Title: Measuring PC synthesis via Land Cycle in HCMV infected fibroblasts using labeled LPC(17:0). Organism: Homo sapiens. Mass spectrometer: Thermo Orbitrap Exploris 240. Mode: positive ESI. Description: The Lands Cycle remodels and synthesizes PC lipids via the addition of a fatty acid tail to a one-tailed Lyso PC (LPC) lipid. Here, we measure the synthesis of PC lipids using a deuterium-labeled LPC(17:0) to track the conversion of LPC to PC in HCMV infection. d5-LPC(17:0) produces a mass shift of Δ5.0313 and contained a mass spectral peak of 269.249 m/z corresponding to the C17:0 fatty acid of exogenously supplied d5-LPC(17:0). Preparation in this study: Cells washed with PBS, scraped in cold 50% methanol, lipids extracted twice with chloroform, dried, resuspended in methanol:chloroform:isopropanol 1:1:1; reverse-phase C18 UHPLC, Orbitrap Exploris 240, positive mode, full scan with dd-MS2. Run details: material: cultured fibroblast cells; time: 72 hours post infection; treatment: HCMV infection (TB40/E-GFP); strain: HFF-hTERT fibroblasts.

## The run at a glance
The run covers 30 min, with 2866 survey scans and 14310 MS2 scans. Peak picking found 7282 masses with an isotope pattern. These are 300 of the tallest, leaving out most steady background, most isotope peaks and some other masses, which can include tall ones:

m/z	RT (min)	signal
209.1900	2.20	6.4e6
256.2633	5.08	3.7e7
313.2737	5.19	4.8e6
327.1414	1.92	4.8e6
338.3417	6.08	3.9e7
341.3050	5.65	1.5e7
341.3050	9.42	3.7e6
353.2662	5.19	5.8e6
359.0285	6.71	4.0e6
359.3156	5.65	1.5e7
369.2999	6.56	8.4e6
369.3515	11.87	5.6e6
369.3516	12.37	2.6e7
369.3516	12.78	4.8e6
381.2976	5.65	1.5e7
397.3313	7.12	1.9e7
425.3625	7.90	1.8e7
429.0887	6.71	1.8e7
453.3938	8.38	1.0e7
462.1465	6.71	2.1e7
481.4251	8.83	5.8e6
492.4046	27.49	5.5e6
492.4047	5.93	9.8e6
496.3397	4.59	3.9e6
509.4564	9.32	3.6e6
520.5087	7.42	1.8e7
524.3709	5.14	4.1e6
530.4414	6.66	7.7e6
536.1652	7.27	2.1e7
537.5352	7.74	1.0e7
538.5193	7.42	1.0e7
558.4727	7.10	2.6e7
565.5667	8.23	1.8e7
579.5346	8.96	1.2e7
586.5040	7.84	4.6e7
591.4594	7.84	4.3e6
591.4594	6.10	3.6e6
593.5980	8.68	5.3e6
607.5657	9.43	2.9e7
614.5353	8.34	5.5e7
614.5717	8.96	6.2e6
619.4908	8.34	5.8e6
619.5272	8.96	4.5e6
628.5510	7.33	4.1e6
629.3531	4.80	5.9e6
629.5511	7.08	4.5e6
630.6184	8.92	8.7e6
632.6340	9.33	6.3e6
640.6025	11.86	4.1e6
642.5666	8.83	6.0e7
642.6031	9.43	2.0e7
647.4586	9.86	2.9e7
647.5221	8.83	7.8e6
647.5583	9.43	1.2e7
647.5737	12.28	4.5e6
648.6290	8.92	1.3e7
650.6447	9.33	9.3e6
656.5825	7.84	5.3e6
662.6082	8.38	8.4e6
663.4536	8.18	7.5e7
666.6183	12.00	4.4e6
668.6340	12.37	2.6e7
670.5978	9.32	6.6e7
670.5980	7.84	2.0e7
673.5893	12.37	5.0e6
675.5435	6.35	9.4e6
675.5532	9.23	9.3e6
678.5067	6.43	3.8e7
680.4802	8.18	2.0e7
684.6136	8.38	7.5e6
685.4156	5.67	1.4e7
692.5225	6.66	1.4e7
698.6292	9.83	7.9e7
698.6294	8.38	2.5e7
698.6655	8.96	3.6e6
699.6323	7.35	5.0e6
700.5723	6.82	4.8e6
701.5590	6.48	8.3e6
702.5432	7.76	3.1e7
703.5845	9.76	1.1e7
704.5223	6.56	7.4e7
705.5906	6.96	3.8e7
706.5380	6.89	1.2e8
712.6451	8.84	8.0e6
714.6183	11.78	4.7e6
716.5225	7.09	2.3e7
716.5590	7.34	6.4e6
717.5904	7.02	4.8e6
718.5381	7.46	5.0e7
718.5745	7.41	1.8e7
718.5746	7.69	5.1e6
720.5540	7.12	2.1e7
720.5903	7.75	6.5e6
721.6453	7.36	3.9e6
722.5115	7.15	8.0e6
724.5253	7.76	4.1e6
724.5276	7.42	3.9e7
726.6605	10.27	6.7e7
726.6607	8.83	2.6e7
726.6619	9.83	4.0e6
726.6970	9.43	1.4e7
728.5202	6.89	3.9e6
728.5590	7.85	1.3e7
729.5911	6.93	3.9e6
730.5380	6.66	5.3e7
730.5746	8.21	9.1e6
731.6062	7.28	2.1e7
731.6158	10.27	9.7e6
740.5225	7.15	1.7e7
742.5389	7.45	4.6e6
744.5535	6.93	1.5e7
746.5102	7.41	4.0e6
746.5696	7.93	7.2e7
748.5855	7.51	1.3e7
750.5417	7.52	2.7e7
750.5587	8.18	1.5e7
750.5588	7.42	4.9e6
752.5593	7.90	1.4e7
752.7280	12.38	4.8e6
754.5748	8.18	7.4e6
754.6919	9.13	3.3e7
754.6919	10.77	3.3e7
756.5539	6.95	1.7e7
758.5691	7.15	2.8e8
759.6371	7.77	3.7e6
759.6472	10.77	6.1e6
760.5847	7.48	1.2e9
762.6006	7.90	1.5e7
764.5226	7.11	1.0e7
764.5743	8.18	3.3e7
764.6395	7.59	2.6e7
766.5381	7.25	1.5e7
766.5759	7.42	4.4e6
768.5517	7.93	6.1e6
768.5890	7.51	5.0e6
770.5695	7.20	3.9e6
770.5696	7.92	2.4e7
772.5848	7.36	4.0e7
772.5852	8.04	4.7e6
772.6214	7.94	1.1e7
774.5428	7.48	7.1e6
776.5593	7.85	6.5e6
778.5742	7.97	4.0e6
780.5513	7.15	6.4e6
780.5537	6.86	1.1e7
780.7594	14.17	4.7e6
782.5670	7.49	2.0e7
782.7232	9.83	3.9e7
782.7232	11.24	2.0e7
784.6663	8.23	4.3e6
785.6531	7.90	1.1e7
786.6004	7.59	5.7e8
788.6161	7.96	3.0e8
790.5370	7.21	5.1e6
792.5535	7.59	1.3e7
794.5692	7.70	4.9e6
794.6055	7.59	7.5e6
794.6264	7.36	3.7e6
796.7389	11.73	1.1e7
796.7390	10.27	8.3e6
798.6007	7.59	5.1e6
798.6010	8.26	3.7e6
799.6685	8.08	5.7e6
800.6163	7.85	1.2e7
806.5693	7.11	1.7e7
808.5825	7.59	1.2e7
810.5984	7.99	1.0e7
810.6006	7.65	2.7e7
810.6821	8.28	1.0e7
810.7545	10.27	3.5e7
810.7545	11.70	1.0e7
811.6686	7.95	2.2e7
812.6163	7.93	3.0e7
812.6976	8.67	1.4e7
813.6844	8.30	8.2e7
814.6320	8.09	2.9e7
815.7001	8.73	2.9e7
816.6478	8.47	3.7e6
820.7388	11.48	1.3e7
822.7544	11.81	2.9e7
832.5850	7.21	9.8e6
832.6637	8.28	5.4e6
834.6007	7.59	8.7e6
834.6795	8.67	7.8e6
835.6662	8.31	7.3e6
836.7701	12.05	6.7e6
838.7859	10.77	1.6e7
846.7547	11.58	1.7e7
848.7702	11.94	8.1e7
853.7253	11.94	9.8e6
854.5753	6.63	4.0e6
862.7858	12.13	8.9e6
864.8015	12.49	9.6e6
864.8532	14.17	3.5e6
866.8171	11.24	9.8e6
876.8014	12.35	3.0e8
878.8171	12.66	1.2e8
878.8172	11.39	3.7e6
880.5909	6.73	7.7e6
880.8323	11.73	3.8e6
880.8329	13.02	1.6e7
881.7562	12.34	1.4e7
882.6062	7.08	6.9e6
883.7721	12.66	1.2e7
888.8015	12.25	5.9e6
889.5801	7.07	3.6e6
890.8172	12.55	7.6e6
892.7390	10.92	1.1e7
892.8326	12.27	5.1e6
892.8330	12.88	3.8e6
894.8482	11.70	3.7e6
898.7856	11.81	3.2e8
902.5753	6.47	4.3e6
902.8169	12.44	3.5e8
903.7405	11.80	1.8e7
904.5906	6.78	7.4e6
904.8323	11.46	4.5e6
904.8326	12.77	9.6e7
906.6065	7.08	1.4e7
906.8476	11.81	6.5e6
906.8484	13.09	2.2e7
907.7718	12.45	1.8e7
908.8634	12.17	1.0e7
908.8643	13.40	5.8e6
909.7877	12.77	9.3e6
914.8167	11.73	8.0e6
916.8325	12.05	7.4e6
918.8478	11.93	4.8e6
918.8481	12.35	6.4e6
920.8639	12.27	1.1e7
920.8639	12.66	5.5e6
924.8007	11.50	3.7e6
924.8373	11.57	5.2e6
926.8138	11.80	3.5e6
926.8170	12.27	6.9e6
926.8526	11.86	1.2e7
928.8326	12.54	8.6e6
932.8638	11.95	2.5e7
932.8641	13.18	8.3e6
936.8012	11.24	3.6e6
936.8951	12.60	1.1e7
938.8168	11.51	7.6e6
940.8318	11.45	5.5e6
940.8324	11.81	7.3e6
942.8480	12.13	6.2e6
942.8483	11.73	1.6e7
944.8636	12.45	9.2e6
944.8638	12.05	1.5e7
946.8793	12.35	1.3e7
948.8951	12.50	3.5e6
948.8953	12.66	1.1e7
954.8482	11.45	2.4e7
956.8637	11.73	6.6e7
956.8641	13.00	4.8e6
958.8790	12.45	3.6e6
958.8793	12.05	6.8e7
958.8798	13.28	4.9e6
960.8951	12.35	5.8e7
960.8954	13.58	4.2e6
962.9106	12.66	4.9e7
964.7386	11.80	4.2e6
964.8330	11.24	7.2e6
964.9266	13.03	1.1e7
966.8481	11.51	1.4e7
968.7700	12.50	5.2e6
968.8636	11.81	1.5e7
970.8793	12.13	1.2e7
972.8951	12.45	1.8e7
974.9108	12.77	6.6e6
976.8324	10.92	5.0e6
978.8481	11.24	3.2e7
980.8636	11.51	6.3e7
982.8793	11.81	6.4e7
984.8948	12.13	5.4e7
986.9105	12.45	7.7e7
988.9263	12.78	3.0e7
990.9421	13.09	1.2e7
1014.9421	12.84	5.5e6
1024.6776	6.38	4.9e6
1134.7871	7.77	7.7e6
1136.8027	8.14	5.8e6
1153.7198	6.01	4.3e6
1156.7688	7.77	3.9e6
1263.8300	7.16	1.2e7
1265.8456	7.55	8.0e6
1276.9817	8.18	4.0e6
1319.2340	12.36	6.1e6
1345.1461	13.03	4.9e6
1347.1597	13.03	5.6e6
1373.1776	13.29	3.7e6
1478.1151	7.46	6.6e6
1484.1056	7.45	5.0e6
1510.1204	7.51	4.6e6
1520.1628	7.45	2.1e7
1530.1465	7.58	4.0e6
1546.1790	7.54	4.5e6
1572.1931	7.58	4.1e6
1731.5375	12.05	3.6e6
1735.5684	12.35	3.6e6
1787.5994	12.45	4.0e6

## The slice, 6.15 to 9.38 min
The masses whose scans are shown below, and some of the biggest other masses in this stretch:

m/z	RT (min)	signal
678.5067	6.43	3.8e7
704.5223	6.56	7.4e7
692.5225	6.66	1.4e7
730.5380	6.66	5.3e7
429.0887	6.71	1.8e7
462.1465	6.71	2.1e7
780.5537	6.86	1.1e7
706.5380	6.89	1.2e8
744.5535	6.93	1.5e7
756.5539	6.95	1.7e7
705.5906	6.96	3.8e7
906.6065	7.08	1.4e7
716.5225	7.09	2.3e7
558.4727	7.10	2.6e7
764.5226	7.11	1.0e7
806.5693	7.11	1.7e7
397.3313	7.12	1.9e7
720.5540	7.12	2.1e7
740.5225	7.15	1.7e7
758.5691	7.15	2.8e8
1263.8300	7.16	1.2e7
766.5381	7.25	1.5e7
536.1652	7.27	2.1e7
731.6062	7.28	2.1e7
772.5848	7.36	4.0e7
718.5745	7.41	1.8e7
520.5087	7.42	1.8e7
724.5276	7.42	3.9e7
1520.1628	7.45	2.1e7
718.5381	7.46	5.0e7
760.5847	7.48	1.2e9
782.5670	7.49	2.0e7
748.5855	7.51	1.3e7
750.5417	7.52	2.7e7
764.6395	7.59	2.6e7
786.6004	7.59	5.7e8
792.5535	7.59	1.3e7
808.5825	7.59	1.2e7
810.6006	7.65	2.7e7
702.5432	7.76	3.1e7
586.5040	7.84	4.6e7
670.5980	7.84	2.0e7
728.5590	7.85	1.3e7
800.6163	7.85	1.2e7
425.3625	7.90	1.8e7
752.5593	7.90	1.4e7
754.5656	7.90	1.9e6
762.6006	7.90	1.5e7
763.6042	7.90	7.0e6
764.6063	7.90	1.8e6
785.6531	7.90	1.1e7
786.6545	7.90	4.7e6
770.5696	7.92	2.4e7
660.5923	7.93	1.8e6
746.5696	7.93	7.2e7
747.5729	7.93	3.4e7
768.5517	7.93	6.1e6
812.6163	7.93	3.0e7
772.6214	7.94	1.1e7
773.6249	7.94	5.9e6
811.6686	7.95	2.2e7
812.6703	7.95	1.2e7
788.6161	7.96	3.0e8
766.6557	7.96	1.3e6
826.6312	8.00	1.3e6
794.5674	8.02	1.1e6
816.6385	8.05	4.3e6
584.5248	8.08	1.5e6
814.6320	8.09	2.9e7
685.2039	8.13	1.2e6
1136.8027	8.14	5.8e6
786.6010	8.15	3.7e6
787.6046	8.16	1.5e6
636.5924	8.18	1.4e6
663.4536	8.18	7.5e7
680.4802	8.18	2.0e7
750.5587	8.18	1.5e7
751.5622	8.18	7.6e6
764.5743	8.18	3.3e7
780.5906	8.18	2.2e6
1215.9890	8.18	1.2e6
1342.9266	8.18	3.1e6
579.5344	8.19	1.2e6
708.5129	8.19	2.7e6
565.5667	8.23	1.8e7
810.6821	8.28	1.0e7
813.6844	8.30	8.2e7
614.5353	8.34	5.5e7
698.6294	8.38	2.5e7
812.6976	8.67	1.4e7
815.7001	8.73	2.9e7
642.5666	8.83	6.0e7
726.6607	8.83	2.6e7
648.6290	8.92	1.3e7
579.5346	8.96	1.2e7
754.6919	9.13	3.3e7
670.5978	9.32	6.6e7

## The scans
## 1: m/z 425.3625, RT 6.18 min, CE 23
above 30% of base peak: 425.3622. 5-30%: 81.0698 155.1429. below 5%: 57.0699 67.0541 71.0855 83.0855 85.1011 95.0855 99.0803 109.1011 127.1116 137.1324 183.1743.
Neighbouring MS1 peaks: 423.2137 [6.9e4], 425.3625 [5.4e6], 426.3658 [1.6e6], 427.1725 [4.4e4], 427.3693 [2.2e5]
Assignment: Fragment formulas: 155.1429 C10H19O+, 127.1116 C8H15O+, 81.0698 C6H9+, 57.0699 C4H9+. Ion formula C26H49O4+; adduct and structure open. Possibly formed in the source.

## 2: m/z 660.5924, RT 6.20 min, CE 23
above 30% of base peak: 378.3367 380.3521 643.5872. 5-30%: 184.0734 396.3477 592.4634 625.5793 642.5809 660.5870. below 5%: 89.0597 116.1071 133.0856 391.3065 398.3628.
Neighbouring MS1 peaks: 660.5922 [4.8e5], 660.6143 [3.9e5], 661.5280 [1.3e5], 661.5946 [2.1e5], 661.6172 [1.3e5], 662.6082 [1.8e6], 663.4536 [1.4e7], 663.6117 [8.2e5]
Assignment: Assigned product ions: 642.5809 C42H76NO3+, 396.3477 C24H46NO3+, 380.3521 C24H46NO2+, 378.3367 C24H44NO2+. C42H78NO4+; most likely C42H77NO4 as [M+H]+. No structure assigned. Class: Fatty Acyls.
Possible structures for C42H77NO4 [M+H]+ (probability): 17% CCCCCC=CCC=CCCCCCCCC(=O)OCC(CCN(C)C)OC(=O)CCCCCCCC=CCCCCCCCC (in silico) | 83% other

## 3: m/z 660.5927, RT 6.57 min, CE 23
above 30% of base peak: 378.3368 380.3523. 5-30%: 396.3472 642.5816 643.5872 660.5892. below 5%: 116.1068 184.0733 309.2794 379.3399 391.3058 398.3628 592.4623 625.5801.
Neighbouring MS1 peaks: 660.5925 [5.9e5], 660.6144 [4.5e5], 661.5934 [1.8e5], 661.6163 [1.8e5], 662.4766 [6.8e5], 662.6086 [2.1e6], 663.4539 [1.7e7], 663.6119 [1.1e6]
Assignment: Peaks explained: 642.5816 C42H76NO3+, 396.3472 C24H46NO3+, 380.3523 C24H46NO2+, 378.3368 C24H44NO2+. C42H78NO4+; most likely C42H77NO4 as [M+H]+. No structure assigned.
Possible structures for C42H77NO4 [M+H]+ (probability): 17% CCCCCC=CCC=CCCCCCCCC(=O)OCC(CCN(C)C)OC(=O)CCCCCCCC=CCCCCCCCC (in silico) | 83% other

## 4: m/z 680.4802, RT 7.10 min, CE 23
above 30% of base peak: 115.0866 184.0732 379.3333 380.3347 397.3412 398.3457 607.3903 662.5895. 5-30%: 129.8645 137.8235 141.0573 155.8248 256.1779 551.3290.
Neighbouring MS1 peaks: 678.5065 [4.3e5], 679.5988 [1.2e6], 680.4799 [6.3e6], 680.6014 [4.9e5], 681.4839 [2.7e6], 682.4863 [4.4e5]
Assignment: Ion formula C42H67NO4P+; adduct and structure open. Another ion of the same compound would help confirm this.

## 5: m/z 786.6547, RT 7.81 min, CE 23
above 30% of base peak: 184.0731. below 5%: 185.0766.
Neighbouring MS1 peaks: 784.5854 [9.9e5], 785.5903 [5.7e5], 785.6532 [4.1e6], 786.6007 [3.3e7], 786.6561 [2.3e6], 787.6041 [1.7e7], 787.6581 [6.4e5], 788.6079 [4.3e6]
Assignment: Likely the lipid SM 40:2;O2 (C45H89N2O6P, [M+H]+). What was isolated is the M+1 isotope of that ion. The spectrum may be mixed.

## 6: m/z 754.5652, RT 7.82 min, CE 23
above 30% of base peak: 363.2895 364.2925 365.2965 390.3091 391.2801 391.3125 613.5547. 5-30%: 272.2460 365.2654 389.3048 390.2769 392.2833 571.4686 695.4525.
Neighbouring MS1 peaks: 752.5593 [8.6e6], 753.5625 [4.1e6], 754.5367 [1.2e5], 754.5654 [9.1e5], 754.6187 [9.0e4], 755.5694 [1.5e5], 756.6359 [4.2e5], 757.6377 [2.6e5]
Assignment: Best ion formula, uncertain: C43H79NO7P+. What was isolated is the M+2 isotope of that ion.

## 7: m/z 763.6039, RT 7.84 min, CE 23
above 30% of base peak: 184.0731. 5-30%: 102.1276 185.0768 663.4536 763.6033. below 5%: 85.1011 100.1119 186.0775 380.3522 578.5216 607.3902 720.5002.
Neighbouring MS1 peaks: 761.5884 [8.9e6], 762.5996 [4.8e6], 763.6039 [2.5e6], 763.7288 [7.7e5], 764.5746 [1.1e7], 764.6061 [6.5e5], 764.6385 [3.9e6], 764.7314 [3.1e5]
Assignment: Likely the lipid PC 34:0 (C42H84NO8P, [M+H]+). What was isolated is the M+1 isotope of that ion.

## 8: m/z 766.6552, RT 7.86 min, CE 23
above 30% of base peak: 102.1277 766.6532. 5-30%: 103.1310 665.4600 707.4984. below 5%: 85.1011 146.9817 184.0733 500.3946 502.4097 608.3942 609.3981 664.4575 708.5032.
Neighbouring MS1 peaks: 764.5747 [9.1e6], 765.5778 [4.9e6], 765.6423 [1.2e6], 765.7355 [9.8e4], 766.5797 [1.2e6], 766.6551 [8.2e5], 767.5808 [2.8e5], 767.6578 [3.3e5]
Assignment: Best ion formula, uncertain: C46H88NO7+. This spectrum alone may not be enough to confirm it. The spectrum may be mixed.

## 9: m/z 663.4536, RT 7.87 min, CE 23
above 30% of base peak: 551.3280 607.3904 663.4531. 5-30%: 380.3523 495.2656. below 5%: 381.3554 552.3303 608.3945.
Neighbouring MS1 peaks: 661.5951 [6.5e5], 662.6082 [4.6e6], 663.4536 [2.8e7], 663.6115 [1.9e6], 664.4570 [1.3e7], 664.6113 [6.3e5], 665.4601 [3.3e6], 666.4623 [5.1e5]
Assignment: [M+H]+ of C42H63O4P, probably Tris(2,4-di-tert-butylphenyl)phosphate, CC(C)(C)c1ccc(OP(=O)(Oc2ccc(C(C)(C)C)cc2C(C)(C)C)Oc2ccc(C(C)(C)C)cc2C(C)(C)C)c(C(C)(C)C)c1. Class: Organic phosphoric acids and derivatives.
Possible structures for C42H63O4P [M+H]+ (probability): 78% Tris(2,4-di-tert-butylphenyl)phosphate, CC(C)(C)c1ccc(OP(=O)(Oc2ccc(C(C)(C)C)cc2C(C)(C)C)Oc2ccc(C(C)(C)C)cc2C(C)(C)C)c(C(C)(C)C)c1 | 22% other

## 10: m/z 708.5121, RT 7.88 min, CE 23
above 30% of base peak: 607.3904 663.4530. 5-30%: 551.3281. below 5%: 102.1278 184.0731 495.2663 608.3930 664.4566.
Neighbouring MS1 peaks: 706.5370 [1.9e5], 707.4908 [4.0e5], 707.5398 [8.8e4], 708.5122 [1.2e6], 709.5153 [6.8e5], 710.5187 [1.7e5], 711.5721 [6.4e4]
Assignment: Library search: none. Ranked ion formulas (unconfirmed): C44H71NO4P+ 0.17. Mass differences fit C2H7N to 663.4530.

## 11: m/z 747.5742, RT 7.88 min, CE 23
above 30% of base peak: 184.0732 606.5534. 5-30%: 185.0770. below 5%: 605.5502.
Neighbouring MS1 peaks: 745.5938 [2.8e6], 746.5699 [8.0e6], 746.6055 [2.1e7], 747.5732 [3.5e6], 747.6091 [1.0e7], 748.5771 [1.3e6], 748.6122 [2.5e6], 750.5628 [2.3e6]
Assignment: Ion formula C41H81NO8P+; adduct and structure open. Class: Glycerophospholipids. What was isolated is the M+1 isotope of that ion. The spectrum may be mixed.

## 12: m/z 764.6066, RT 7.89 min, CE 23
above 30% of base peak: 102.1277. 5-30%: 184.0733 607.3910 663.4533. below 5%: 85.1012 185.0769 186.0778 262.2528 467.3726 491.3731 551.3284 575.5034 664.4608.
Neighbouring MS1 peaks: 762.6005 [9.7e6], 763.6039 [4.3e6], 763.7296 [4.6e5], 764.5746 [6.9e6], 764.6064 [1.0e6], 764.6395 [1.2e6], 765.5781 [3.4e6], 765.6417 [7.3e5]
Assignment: Likely the lipid PC 34:0 (C42H84NO8P, [M+H]+). What was isolated is the M+2 isotope of that ion. The spectrum may be mixed.

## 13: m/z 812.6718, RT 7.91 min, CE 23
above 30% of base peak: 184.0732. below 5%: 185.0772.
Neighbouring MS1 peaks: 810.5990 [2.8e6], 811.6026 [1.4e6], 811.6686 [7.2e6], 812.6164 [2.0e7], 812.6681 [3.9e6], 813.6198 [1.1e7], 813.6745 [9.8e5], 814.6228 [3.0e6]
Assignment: Likely the lipid SM 42:3;O2 (C47H91N2O6P, [M+H]+). What was isolated is the M+1 isotope of that ion. The spectrum may be mixed.

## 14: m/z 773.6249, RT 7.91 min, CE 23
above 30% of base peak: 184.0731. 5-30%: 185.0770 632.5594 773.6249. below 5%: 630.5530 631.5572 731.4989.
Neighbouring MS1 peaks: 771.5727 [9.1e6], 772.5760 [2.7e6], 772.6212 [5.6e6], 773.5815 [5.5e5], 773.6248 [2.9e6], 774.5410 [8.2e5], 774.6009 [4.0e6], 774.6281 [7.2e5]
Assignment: Likely the lipid PC O-36:2 (C44H86NO7P, [M+H]+). What was isolated is the M+1 isotope of that ion.

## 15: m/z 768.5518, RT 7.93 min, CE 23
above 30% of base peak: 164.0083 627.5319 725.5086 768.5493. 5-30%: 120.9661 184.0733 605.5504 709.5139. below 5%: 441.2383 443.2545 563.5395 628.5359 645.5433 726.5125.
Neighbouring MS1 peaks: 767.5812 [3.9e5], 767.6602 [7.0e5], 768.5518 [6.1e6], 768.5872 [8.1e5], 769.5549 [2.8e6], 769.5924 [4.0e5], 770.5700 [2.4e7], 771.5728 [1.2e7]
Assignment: Peaks explained: 725.5086 C39H75NaO8P+, 709.5139 C39H75NaO7P+, 645.5433 C39H74NaO5+, 627.5319 C39H72NaO4+, 605.5504 C39H73O4+, 164.0083 C2H8NNaO4P+. Ion formula C41H80NNaO8P+; adduct and structure open. Class: Glycerophospholipids.

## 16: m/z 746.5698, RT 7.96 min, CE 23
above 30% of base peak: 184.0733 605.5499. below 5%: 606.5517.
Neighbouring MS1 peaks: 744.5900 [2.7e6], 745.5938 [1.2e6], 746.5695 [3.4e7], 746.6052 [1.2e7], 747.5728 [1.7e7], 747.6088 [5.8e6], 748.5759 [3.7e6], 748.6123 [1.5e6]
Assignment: Assigned product ions: 605.5499 C39H73O4+, 184.0733 C5H15NO4P+. Ion formula C41H81NO8P+; adduct and structure open. Class: Glycerophospholipids.

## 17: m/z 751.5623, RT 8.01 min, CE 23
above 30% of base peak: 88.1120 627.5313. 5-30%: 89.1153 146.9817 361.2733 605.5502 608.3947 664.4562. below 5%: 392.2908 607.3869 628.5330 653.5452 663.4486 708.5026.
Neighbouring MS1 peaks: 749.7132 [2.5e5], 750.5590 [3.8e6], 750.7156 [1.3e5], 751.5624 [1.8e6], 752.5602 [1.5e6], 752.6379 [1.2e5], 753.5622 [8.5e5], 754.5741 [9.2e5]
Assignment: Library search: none. Ranked ion formulas (unconfirmed): C46H75N2O6+ 0.10.

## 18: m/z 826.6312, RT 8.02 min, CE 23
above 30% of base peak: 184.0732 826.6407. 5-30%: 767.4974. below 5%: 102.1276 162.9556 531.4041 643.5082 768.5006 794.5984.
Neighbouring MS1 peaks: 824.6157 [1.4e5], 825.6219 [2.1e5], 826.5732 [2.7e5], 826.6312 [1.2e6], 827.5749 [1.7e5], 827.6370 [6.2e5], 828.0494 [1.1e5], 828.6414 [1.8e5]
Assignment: Ion formula C47H89NO8P+; adduct and structure open.

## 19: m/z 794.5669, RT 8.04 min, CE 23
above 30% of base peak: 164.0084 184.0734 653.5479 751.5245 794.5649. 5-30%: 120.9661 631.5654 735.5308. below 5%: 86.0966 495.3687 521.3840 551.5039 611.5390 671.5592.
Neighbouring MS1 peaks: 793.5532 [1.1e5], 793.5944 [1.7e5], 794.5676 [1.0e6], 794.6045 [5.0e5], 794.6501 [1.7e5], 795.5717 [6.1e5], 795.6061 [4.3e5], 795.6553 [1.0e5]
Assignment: Ion formula C43H82NNaO8P+; adduct and structure open. Another ion of the same compound would help confirm this.

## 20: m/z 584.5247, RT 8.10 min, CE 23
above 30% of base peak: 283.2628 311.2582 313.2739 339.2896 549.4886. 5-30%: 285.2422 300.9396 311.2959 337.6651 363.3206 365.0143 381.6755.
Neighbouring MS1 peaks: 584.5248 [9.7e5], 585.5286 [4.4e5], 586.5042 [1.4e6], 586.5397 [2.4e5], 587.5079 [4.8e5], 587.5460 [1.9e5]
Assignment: Assigned ions: 549.4886 C35H65O4+, 339.2896 C21H39O3+, 313.2739 C19H37O3+, 311.2582 C19H35O3+, 285.2422 C17H33O3+, 283.2628 C18H35O2+. [M+NH4]+ of DG 32:1, C35H66O5 (rule-based lipid annotation). Sum composition; the individual chains are not resolved.

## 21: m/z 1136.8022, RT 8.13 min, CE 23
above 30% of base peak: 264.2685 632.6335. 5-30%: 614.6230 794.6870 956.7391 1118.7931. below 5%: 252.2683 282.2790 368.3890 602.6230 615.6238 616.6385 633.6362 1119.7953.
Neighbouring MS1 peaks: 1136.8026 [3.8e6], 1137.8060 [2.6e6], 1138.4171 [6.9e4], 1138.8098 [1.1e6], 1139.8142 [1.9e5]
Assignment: Fragment formulas: 1118.7931 C60H112NO17+, 956.7391 C54H102NO12+, 794.6870 C48H92NO7+, 632.6335 C42H82NO2+, 282.2790 C18H36NO+, 264.2685 C18H34N+. C60H114NO18+; most likely C60H113NO18 as [M+H]+. No structure assigned. Class: Sphingolipids.
Possible structures for C60H113NO18 [M+H]+ (probability): 22% CCCCCCCCCCCCCC=CC(O)C(COC1OC(CO)C(OC2OC(CO)C(OC3OC(CO)C(O)C(O)C3O)C(O)C2O)C(O)C1O)NC(=O)CCCCCCCCCCCCCCCCCCCCCCC | 11% CCCCCCCCCCCCCC=CC(O)C(COC1OC(CO)C(O)C(OC2OC(CO)C(O)C(O)C2O)C1OC1OC(CO)C(O)C(O)C1O)NC(=O)CCCCCCCCCCCCCCCCCCCCCCC | 9% CCCCCCCCCCCCCC=CC(O)C(COC1OC(COC2OC(CO)C(OC3OC(CO)C(O)C(O)C3O)C(O)C2O)C(O)C(O)C1O)NC(=O)CCCCCCCCCCCCCCCCCCCCCCC | 8% iGb3Cer d18:1/24:0, CCCCCCCCCCCCCC=CC(O)C(COC1OC(CO)C(OC2OC(CO)C(O)C(OC3OC(CO)C(O)C(O)C3O)C2O)C(O)C1O)NC(=O)CCCCCCCCCCCCCCCCCCCCCCC | 50% other

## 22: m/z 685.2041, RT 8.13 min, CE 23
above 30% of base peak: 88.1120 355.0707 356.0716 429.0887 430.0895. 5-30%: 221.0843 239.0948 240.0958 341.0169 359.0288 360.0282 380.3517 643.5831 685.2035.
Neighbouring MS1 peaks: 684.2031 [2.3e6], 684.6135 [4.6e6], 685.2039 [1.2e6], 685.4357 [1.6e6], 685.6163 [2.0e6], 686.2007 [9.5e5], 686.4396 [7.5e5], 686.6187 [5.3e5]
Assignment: Reads as siloxane background ion. The spectrum may be mixed.

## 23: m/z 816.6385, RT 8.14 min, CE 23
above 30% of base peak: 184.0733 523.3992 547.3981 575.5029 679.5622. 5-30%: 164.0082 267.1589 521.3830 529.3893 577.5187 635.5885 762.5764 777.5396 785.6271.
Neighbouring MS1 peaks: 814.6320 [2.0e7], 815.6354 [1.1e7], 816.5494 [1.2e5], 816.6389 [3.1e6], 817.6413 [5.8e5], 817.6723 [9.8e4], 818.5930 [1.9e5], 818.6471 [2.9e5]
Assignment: Likely the lipid PC 38:2 (C46H88NO8P, [M+H]+). What was isolated is the M+2 isotope of that ion.

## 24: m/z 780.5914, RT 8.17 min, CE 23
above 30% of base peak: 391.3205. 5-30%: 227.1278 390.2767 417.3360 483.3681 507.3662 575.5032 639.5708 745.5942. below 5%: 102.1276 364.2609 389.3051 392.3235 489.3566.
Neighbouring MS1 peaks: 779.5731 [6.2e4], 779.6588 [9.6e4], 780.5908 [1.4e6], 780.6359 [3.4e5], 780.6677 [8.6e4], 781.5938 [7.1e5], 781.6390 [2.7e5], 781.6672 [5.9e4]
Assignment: Assigned product ions: 417.3360 C27H45O3+, 391.3205 C25H43O3+, 390.2767 C20H41NO4P+. C45H83NO7P+; most likely C45H82NO7P as [M+H]+. No structure assigned. Class: Glycerophospholipids.

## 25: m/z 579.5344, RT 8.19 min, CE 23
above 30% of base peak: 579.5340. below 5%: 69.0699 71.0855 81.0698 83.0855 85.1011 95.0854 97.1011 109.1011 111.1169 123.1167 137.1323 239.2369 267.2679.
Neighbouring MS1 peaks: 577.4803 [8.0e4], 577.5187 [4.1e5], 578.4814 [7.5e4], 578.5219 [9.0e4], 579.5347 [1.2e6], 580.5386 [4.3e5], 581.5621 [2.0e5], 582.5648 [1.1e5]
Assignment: Peaks explained: 239.2369 C16H31O+, 109.1011 C8H13+, 95.0854 C7H11+, 71.0855 C5H11+. Ion formula C37H71O4+; adduct and structure open. Class: Glycerolipids.

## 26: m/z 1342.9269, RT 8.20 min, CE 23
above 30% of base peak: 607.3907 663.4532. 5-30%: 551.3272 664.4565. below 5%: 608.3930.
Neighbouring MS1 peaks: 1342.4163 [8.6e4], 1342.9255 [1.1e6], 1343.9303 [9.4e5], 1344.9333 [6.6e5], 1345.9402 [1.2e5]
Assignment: This mass peaks at the same time as that of scan 9, and together they fit one molecule, C42H63O4P, as [M+H]+ there and [2M+NH4]+ here. That would make the ion C84H130NO8P2+.

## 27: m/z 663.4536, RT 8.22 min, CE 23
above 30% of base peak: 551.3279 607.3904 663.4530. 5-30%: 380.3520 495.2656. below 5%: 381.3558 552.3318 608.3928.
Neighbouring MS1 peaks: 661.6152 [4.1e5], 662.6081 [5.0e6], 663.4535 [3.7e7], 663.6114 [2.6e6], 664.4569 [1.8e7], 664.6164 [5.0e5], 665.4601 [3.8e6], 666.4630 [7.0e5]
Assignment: Fragment formulas: 607.3904 C38H56O4P+, 551.3279 C34H48O4P+, 495.2656 C30H40O4P+. [M+H]+ of C42H63O4P, probably Tris(2,4-di-tert-butylphenyl)phosphate, CC(C)(C)c1ccc(OP(=O)(Oc2ccc(C(C)(C)C)cc2C(C)(C)C)Oc2ccc(C(C)(C)C)cc2C(C)(C)C)c(C(C)(C)C)c1. Class: Organic phosphoric acids and derivatives.
Possible structures for C42H63O4P [M+H]+ (probability): 78% Tris(2,4-di-tert-butylphenyl)phosphate, CC(C)(C)c1ccc(OP(=O)(Oc2ccc(C(C)(C)C)cc2C(C)(C)C)Oc2ccc(C(C)(C)C)cc2C(C)(C)C)c(C(C)(C)C)c1 | 22% other

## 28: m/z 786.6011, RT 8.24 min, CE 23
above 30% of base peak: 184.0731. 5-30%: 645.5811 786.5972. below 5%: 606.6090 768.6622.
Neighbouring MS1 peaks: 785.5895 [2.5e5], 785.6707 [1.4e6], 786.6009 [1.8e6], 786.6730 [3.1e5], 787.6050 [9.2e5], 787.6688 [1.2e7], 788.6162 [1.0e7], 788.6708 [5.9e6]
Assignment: Assigned ions: 645.5811 C42H77O4+, 184.0731 C5H15NO4P+. Ion formula C44H85NO8P+; adduct and structure open. Class: Glycerophospholipids.

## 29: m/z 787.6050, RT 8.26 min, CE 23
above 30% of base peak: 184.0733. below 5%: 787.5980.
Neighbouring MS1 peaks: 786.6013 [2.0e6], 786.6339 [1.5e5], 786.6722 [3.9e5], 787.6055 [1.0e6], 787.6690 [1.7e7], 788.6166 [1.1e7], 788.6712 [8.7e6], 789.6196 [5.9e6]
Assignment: Ion formula C44H85NO8P+; adduct and structure open. Class: Glycerophospholipids. What was isolated is the M+1 isotope of that ion. The spectrum may be mixed.

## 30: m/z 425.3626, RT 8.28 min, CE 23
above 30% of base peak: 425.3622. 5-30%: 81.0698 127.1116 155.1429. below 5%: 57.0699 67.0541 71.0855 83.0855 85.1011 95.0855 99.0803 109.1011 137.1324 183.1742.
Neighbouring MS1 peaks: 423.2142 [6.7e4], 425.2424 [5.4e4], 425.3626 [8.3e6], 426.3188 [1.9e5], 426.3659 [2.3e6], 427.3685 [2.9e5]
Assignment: Assigned product ions: 155.1429 C10H19O+, 127.1116 C8H15O+, 81.0698 C6H9+, 57.0699 C4H9+. Ion formula C26H49O4+; adduct and structure open. Possibly formed in the source.

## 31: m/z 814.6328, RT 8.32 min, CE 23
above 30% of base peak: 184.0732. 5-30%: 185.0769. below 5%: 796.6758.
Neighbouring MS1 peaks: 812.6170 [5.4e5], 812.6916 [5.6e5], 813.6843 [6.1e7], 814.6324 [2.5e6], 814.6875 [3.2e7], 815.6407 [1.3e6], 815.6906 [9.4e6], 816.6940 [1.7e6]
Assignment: C46H89NO8P+; most likely C46H88NO8P as [M+H]+. No structure assigned. Class: Glycerophospholipids. The spectrum may be mixed.

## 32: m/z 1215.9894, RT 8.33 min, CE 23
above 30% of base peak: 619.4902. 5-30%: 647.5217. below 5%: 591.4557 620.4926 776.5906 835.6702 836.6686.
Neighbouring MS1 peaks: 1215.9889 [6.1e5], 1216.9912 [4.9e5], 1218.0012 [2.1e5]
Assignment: Best ion formula, uncertain: C72H136NaO12+. Another ion of the same compound would help confirm this. Some main peaks are unassigned, so the spectrum may be mixed.

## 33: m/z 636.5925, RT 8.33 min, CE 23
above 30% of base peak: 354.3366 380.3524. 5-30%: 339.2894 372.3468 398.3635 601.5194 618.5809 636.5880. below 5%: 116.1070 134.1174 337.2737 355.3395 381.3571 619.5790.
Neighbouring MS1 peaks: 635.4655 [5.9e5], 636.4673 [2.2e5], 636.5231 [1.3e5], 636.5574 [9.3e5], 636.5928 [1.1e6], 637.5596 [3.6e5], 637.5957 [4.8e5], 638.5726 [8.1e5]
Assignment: Fragments: 618.5809 C40H76NO3+, 398.3635 C24H48NO3+, 380.3524 C24H46NO2+, 372.3468 C22H46NO3+, 354.3366 C22H44NO2+, 339.2894 C21H39O3+. C40H78NO4+; most likely C40H77NO4 as [M+H]+. No structure assigned. Class: Fatty Acyls.

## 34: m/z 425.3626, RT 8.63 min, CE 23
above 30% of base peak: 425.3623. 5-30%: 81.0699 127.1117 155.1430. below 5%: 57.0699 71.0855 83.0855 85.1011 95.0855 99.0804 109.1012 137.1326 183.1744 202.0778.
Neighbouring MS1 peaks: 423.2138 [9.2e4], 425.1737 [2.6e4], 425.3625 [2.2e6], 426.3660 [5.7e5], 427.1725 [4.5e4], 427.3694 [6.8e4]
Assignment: Assigned product ions: 155.1430 C10H19O+, 81.0699 C6H9+. Ion formula C26H49O4+; adduct and structure open. Possibly formed in the source.

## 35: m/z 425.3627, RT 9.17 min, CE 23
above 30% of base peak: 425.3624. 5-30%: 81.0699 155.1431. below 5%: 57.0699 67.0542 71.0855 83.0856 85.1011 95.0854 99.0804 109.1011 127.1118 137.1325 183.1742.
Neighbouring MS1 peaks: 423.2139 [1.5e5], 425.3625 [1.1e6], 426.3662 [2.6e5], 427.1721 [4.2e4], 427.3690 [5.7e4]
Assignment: Fragments: 155.1431 C10H19O+, 81.0699 C6H9+, 57.0699 C4H9+. Ion formula C26H49O4+; adduct and structure open. Possibly formed in the source.

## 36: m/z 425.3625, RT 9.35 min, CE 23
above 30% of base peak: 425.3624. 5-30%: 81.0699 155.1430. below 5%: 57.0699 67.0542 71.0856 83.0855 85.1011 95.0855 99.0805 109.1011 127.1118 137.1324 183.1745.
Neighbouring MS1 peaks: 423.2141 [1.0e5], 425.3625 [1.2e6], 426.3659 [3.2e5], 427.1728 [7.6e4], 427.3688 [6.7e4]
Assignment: Assigned ions: 155.1430 C10H19O+, 81.0699 C6H9+, 57.0699 C4H9+. Ion formula C26H49O4+; adduct and structure open. Possibly formed in the source.

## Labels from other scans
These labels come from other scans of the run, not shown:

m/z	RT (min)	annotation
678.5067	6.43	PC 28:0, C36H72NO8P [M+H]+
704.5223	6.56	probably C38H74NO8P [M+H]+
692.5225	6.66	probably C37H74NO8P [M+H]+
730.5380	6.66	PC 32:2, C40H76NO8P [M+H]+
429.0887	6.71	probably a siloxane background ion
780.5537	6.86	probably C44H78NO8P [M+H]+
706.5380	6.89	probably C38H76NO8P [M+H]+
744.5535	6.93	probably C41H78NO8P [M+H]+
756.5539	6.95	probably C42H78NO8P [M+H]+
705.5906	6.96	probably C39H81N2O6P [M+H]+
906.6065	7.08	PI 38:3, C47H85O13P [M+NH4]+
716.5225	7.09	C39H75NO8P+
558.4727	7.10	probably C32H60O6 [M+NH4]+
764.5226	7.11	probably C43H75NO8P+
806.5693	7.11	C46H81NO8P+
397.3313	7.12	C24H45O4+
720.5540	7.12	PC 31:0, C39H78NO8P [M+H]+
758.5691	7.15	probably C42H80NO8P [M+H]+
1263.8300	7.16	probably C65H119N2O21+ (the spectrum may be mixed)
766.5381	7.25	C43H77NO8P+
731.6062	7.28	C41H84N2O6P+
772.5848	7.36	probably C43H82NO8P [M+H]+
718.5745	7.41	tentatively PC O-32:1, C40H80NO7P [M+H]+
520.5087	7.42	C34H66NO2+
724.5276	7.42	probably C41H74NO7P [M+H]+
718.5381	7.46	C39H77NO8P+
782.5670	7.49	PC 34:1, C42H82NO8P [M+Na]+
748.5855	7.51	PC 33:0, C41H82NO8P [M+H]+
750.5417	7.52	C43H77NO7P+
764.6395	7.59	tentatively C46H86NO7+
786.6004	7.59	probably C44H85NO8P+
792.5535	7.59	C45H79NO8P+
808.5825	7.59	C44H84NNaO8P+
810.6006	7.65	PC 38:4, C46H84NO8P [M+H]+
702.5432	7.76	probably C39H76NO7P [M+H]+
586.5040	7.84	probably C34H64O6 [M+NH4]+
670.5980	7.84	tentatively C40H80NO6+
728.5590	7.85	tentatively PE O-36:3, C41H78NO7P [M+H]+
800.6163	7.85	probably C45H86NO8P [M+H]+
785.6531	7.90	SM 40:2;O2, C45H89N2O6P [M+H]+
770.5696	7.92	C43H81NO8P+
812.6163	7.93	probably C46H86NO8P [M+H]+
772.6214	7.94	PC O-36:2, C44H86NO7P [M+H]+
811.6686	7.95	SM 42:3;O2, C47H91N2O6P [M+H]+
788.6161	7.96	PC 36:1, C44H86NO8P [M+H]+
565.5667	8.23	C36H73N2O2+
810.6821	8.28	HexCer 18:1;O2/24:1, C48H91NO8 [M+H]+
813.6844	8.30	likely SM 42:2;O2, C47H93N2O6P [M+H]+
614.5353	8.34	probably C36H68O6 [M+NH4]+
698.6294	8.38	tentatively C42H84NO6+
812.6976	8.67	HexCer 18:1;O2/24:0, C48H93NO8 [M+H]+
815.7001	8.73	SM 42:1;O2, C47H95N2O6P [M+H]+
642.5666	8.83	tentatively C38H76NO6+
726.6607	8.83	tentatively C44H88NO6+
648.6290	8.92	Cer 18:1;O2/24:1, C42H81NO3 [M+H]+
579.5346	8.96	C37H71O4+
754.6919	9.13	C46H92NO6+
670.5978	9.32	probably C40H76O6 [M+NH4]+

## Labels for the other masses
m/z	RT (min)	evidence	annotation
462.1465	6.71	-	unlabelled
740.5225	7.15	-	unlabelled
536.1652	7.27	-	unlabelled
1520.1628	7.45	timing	probably [2M+H]+ of the molecule that gives 782.5670 (PC 34:1)
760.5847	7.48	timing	probably [M+H]+ of the molecule that gives 782.5670 (PC 34:1)
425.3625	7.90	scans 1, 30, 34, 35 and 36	C26H49O4+
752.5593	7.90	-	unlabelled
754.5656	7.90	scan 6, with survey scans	probably an isotope peak of 752.5593
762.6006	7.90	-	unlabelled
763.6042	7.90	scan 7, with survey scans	probably an isotope peak of 762.6006
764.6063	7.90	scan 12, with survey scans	probably an isotope peak of 762.6006
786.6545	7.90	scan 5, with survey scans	probably an isotope peak of 785.6531
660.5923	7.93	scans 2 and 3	probably C42H77NO4 [M+H]+
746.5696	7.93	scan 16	C41H81NO8P+
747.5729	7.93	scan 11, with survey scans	probably an isotope peak of 746.5696
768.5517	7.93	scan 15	C41H80NNaO8P+
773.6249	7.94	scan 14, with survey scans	probably an isotope peak of 772.6214
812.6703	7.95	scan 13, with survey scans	probably an isotope peak of 811.6686
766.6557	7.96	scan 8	tentatively C46H88NO7+ (the spectrum may be mixed)
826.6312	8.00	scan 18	C47H89NO8P+
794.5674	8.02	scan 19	probably C43H82NNaO8P+
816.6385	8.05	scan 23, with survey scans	probably an isotope peak of 814.6320
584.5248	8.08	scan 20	DG 32:1, C35H66O5 [M+NH4]+
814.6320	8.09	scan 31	probably C46H88NO8P [M+H]+ (the spectrum may be mixed)
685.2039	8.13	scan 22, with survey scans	probably an isotope peak of 684.2030
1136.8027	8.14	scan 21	probably C60H113NO18 [M+H]+
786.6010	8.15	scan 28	C44H85NO8P+
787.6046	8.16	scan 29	perhaps an isotope peak of C44H85NO8P+
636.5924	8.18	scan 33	probably C40H77NO4 [M+H]+
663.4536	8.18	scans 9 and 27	likely Tris(2,4-di-tert-butylphenyl)phosphate, C42H63O4P [M+H]+, usually a lab contaminant
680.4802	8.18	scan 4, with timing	probably [M+NH4]+ of the molecule that gives 663.4536 (likely Tris(2,4-di-tert-butylphenyl)phosphate), usually a lab contaminant
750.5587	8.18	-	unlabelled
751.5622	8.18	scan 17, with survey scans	probably an isotope peak of 750.5587
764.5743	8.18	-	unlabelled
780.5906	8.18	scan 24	probably C45H82NO7P [M+H]+
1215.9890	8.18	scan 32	tentatively C72H136NaO12+ (the spectrum may be mixed)
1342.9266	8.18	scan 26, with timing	probably [2M+NH4]+ of the molecule that gives 663.4536 (likely Tris(2,4-di-tert-butylphenyl)phosphate), usually a lab contaminant
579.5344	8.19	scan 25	C37H71O4+
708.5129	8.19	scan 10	unlabelled

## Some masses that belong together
- At 7.49 min, 3 masses probably come from one molecule, PC 34:1 (C42H82NO8P): 782.5670 [M+Na]+, 760.5847 [M+H]+ and 1520.1628 [2M+H]+.
- At 8.18 min, 3 masses probably come from one molecule, likely Tris(2,4-di-tert-butylphenyl)phosphate (C42H63O4P), usually a lab contaminant: 663.4536 [M+H]+, 680.4802 [M+NH4]+ and 1342.9266 [2M+NH4]+.